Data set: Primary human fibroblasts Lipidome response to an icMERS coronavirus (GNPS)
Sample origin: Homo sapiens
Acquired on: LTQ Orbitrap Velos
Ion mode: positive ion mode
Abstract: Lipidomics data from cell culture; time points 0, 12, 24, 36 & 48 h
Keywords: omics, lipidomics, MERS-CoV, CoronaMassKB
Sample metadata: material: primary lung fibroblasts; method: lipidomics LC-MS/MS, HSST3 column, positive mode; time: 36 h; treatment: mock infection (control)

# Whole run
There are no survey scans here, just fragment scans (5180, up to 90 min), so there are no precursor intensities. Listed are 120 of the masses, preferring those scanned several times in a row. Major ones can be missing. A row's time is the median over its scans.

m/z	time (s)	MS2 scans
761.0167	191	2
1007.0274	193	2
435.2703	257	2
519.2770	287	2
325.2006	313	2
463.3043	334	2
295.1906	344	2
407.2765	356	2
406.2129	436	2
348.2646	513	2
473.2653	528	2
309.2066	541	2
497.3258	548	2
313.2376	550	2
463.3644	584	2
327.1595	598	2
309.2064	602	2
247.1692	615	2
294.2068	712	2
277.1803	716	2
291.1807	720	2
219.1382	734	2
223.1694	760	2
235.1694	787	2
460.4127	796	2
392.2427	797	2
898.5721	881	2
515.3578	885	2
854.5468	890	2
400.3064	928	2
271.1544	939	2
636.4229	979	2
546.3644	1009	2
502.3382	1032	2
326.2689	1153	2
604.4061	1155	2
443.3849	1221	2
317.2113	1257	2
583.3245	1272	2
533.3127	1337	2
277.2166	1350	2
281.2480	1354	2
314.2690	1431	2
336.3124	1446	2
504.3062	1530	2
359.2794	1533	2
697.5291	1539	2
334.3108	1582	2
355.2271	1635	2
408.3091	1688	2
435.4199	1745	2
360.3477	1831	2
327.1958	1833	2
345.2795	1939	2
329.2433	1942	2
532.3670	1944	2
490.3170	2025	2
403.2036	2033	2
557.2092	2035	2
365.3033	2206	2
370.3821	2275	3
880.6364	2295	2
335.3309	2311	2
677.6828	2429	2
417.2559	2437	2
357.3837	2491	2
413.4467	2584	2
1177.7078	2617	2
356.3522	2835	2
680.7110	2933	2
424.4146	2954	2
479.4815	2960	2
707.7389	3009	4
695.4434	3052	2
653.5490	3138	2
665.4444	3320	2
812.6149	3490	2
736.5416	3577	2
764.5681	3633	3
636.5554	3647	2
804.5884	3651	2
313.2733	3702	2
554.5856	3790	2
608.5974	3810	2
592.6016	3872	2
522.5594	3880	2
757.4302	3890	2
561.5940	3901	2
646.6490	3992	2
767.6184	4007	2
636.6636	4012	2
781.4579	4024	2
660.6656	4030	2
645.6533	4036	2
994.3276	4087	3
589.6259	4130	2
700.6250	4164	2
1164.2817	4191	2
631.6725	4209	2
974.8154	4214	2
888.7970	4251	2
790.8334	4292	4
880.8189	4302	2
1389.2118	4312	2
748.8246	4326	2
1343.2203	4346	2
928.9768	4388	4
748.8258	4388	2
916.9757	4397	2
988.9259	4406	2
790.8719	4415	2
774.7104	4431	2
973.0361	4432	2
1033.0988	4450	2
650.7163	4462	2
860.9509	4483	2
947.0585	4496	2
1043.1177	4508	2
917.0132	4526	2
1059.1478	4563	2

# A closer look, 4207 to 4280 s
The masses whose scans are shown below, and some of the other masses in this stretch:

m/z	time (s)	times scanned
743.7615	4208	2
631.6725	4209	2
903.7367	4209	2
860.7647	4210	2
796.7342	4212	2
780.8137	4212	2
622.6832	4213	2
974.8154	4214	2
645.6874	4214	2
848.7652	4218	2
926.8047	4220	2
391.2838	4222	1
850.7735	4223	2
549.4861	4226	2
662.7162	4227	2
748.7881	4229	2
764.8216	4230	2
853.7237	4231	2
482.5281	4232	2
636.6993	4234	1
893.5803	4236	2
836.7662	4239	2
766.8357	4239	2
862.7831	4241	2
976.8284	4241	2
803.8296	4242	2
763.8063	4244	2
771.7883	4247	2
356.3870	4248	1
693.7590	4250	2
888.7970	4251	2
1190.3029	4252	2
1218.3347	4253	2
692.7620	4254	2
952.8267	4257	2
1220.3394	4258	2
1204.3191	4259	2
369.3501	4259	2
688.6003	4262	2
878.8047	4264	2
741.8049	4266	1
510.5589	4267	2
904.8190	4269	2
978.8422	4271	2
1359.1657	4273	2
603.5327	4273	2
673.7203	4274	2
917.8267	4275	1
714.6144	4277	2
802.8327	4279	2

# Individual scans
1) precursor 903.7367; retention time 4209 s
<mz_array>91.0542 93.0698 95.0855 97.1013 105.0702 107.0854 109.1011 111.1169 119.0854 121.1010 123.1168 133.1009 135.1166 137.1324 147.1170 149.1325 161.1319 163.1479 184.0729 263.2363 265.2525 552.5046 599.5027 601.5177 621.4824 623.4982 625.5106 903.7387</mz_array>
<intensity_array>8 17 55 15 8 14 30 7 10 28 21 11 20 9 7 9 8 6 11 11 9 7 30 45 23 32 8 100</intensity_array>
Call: C57H100NaO6+; most likely C57H100O6 as [M+Na]+. No structure assigned. Confidence 0.92.
Peak assignments: 91.0542 C7H7+; 93.0698 C7H9+; 95.0855 C7H11+; 97.1013 C7H13+; 105.0702 C8H9+; 107.0854 C8H11+; 109.1011 C8H13+; 111.1169 C8H15+; 119.0854 C9H11+; 121.1010 C9H13+; 123.1168 C9H15+; 133.1009 C10H13+; 135.1166 C10H15+; 137.1324 C10H17+; 147.1170 C11H15+; 149.1325 C11H17+; 161.1319 C12H17+; 163.1479 C12H19+; 265.2525 C18H33O+; 621.4824 C39H66NaO4+; 623.4982 C39H68NaO4+; 903.7387 C57H100NaO6+ (precursor)

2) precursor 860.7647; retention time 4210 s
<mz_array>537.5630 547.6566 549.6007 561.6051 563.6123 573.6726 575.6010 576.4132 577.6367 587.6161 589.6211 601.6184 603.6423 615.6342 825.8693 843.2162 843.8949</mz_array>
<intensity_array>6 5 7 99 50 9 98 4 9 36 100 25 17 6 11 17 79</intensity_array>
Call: Ion formula C54H102NO6+; adduct and structure open. This scan alone may not settle the call.

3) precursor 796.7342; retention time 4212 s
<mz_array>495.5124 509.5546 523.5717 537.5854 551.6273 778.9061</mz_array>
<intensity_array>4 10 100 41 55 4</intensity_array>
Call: Ion formula probably C49H98NO6+. Confidence 0.89. Class: Glycerolipids. This scan alone may not settle the call.
Peak assignments: 495.5124 C33H67O2+

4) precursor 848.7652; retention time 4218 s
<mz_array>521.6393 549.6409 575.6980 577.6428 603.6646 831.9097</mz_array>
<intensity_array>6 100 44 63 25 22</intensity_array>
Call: Ion formula probably C53H102NO6+. This scan alone may not settle the call.

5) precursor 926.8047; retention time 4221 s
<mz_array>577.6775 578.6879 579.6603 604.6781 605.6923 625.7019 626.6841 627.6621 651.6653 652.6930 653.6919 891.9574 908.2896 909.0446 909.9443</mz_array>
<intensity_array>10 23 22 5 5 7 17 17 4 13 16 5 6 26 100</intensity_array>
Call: Ion formula probably C59H106NO6+. What was isolated is the M+2 isotope of that ion.

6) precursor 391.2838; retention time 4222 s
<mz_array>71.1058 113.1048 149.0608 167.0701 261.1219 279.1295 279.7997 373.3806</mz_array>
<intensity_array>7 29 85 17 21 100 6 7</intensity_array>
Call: Ion formula probably C24H39O4+. Some main peaks are unassigned, so the spectrum may be mixed.

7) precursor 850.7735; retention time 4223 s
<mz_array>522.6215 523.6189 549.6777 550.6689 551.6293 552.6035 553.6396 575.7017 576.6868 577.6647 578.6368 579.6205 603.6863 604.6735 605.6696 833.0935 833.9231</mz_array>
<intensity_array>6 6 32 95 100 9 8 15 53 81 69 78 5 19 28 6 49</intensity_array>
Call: Ion formula probably C53H102NO6+. What was isolated is the M+2 isotope of that ion.

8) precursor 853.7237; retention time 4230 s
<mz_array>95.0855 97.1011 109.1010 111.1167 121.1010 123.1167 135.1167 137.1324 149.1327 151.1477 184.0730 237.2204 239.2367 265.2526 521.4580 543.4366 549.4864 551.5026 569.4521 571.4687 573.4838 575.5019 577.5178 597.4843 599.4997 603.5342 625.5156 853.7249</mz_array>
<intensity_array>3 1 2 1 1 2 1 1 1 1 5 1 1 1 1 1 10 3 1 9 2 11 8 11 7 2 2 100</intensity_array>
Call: Low-mass fragments fit 151.1477 C11H19+, 137.1324 C10H17+, 135.1167 C10H15+, 123.1167 C9H15+, 121.1010 C9H13+, 111.1167 C8H15+, 109.1010 C8H13+, 97.1011 C7H13+, 95.0855 C7H11+.

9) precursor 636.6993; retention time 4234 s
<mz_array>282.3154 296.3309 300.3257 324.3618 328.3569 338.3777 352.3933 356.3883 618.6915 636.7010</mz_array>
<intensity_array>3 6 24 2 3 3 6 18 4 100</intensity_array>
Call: Ion formula probably C43H90NO+. Confidence 0.66.
Peak assignments: 282.3154 C19H40N+; 296.3309 C20H42N+; 300.3257 C19H42NO+; 324.3618 C22H46N+; 328.3569 C21H46NO+; 338.3777 C23H48N+; 352.3933 C24H50N+; 356.3883 C23H50NO+; 618.6915 C43H88N+ (loss of H2O); 636.7010 C43H90NO+ (precursor)

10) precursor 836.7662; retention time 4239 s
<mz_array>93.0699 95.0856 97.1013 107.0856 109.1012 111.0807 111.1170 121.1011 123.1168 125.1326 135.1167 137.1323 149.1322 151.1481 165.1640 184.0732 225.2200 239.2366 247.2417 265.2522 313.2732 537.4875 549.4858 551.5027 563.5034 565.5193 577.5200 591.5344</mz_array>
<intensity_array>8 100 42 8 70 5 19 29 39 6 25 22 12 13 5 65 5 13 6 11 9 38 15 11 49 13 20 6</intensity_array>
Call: triacylglycerol; TG 49:1; C52H98O6; [M+NH4]+.
Peak assignments: 93.0699 C7H9+; 95.0856 C7H11+; 97.1013 C7H13+; 107.0856 C8H11+; 109.1012 C8H13+; 111.0807 C7H11O+; 111.1170 C8H15+; 121.1011 C9H13+; 123.1168 C9H15+; 125.1326 C9H17+; 135.1167 C10H15+; 137.1323 C10H17+; 149.1322 C11H17+; 151.1481 C11H19+; 165.1640 C12H21+; 225.2200 C15H29O+; 239.2366 C16H31O+; 247.2417 C18H31+; 265.2522 C18H33O+; 313.2732 C19H37O3+; 537.4875 C34H65O4+; 549.4858 C35H65O4+; 551.5027 C35H67O4+; 563.5034 C36H67O4+; 565.5193 C36H69O4+; 577.5200 C37H69O4+; 591.5344 C38H71O4+

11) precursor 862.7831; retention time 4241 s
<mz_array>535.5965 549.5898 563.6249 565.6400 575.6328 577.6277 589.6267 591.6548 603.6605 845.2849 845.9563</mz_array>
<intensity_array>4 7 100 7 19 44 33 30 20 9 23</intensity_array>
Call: Ion formula probably C54H104NO6+. This scan alone may not settle the call.

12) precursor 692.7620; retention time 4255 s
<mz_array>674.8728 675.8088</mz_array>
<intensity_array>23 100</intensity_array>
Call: Reads as inorganic or metal-containing ion. This scan alone may not settle the call. Confidence 0.78.

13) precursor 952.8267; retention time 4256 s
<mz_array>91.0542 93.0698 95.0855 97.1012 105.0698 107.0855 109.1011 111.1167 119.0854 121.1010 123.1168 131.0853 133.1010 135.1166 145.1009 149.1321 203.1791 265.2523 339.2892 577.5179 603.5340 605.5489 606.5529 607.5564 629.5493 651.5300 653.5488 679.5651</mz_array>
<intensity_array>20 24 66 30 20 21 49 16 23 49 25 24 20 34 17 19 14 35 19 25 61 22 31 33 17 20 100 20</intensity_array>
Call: Ion formula probably C61H110NO6+. Confidence 0.89. Class: Glycerolipids. This scan alone may not settle the call.
Peak assignments: 91.0542 C7H7+; 93.0698 C7H9+; 95.0855 C7H11+; 97.1012 C7H13+; 105.0698 C8H9+; 107.0855 C8H11+; 109.1011 C8H13+; 111.1167 C8H15+; 119.0854 C9H11+; 121.1010 C9H13+; 123.1168 C9H15+; 131.0853 C10H11+; 133.1010 C10H13+; 135.1166 C10H15+; 145.1009 C11H13+; 149.1321 C11H17+; 203.1791 C15H23+; 265.2523 C18H33O+; 339.2892 C21H39O3+; 577.5179 C37H69O4+; 603.5340 C39H71O4+; 605.5489 C39H73O4+; 629.5493 C41H73O4+; 651.5300 C43H71O4+; 653.5488 C43H73O4+; 679.5651 C45H75O4+

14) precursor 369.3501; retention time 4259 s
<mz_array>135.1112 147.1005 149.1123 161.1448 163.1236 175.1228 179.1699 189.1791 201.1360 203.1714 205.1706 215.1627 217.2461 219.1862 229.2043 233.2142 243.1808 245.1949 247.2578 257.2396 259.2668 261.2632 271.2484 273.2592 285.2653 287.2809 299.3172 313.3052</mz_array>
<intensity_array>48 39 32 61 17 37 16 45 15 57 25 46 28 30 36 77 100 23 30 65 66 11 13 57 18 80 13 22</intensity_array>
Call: Ion formula C27H45+; adduct and structure open. This scan alone may not settle the call. Some main peaks are unassigned, so the spectrum may be mixed.

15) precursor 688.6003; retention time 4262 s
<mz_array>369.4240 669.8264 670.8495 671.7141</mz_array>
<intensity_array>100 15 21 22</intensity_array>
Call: Ion formula probably C47H78NO2+. This scan alone may not settle the call. Some main peaks are unassigned, so the spectrum may be mixed.

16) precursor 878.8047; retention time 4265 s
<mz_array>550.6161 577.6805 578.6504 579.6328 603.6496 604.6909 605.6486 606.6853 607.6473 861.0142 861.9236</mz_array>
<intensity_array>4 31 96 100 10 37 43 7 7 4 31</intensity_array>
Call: Ion formula probably C55H106NO6+. What was isolated is the M+2 isotope of that ion. Confidence 0.57.

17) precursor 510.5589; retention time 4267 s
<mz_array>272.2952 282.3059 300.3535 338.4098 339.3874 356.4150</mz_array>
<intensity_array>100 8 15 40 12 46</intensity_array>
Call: C34H72NO+; most likely C34H72NO as [M]+. No structure assigned. This scan alone may not settle the call. Confidence 0.71.
Structure candidates for C34H72NO [M]+, most likely first: CCCCCCCCCCCCCCCCC[N+](CCO)(CCCC)CCCCCCCCCCC (in silico), p=0.12; not listed, p=0.88
Peak assignments: 272.2952 C17H38NO+

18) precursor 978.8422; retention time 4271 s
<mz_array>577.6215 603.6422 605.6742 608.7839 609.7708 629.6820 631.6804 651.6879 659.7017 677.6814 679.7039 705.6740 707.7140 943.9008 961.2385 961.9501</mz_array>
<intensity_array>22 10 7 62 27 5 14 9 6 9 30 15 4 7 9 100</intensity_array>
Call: Ion formula probably C63H112NO6+. This scan alone may not settle the call.

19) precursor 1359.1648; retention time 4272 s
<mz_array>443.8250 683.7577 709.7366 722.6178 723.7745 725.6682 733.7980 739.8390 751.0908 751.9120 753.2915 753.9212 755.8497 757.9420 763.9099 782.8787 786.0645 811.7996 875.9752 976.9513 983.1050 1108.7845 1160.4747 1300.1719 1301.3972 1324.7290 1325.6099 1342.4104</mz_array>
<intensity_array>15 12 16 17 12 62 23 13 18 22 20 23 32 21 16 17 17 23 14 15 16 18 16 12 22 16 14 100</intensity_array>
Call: Ion formula probably C94H152NO4+. This ion alone may not settle the call. Some main peaks are unassigned, so the spectrum may be mixed.

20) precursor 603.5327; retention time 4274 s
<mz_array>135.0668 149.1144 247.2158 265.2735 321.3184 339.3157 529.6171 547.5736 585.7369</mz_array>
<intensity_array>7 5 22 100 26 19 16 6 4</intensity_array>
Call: Ion formula C39H71O4+; adduct and structure open. This scan alone may not settle the call.

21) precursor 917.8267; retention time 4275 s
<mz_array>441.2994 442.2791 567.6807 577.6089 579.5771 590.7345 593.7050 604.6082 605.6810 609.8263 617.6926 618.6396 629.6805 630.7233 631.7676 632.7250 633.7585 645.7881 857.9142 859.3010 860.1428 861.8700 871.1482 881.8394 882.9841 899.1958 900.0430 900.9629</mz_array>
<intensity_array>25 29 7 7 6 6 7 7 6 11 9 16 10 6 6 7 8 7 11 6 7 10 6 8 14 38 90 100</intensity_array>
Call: Ion formula probably C57H109N2O6+. This ion alone may not settle the call.

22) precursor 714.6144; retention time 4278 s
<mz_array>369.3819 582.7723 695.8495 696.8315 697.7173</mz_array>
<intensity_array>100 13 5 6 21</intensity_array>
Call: Ion formula probably C49H80NO2+. This scan alone may not settle the call. Some main peaks are unassigned, so the spectrum may be mixed.

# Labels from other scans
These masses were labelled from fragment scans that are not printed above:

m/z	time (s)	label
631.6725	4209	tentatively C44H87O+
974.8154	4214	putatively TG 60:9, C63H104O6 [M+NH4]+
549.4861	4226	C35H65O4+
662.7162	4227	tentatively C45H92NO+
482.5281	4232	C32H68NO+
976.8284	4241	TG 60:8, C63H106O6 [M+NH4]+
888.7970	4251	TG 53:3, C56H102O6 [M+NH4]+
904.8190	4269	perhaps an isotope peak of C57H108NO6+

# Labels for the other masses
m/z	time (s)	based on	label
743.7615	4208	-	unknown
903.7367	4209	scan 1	probably C57H100O6 [M+Na]+
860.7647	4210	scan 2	probably C54H102NO6+
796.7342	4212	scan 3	tentatively C49H98NO6+
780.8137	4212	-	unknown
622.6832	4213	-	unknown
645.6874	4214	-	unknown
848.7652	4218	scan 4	tentatively C53H102NO6+
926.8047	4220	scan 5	perhaps an isotope peak of C59H106NO6+
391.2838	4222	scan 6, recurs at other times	tentatively C24H39O4+ (the spectrum may be mixed) (perhaps background, or a peak's tail)
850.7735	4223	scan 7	perhaps an isotope peak of C53H102NO6+
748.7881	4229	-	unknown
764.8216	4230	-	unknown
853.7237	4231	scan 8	unknown
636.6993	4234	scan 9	tentatively C43H90NO+
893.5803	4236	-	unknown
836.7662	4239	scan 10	TG 49:1, C52H98O6 [M+NH4]+
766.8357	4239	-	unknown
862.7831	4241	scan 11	tentatively C54H104NO6+
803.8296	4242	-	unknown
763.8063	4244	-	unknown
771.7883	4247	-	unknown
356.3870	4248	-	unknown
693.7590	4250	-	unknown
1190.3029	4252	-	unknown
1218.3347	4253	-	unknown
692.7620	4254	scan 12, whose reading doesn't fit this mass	unknown
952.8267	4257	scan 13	tentatively C61H110NO6+
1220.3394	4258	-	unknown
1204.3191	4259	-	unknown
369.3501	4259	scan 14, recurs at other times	probably C27H45+ (the spectrum may be mixed) (perhaps background, or a peak's tail)
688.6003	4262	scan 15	tentatively C47H78NO2+ (the spectrum may be mixed)
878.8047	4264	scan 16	perhaps an isotope peak of C55H106NO6+
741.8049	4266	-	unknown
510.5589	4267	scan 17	probably C34H72NO [M]+
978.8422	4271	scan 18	tentatively C63H112NO6+
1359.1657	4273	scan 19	tentatively C94H152NO4+ (the spectrum may be mixed)
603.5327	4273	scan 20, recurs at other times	probably C39H71O4+ (perhaps background, or a peak's tail)
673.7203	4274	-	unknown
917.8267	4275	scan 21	tentatively C57H109N2O6+
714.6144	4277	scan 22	tentatively C49H80NO2+ (the spectrum may be mixed)
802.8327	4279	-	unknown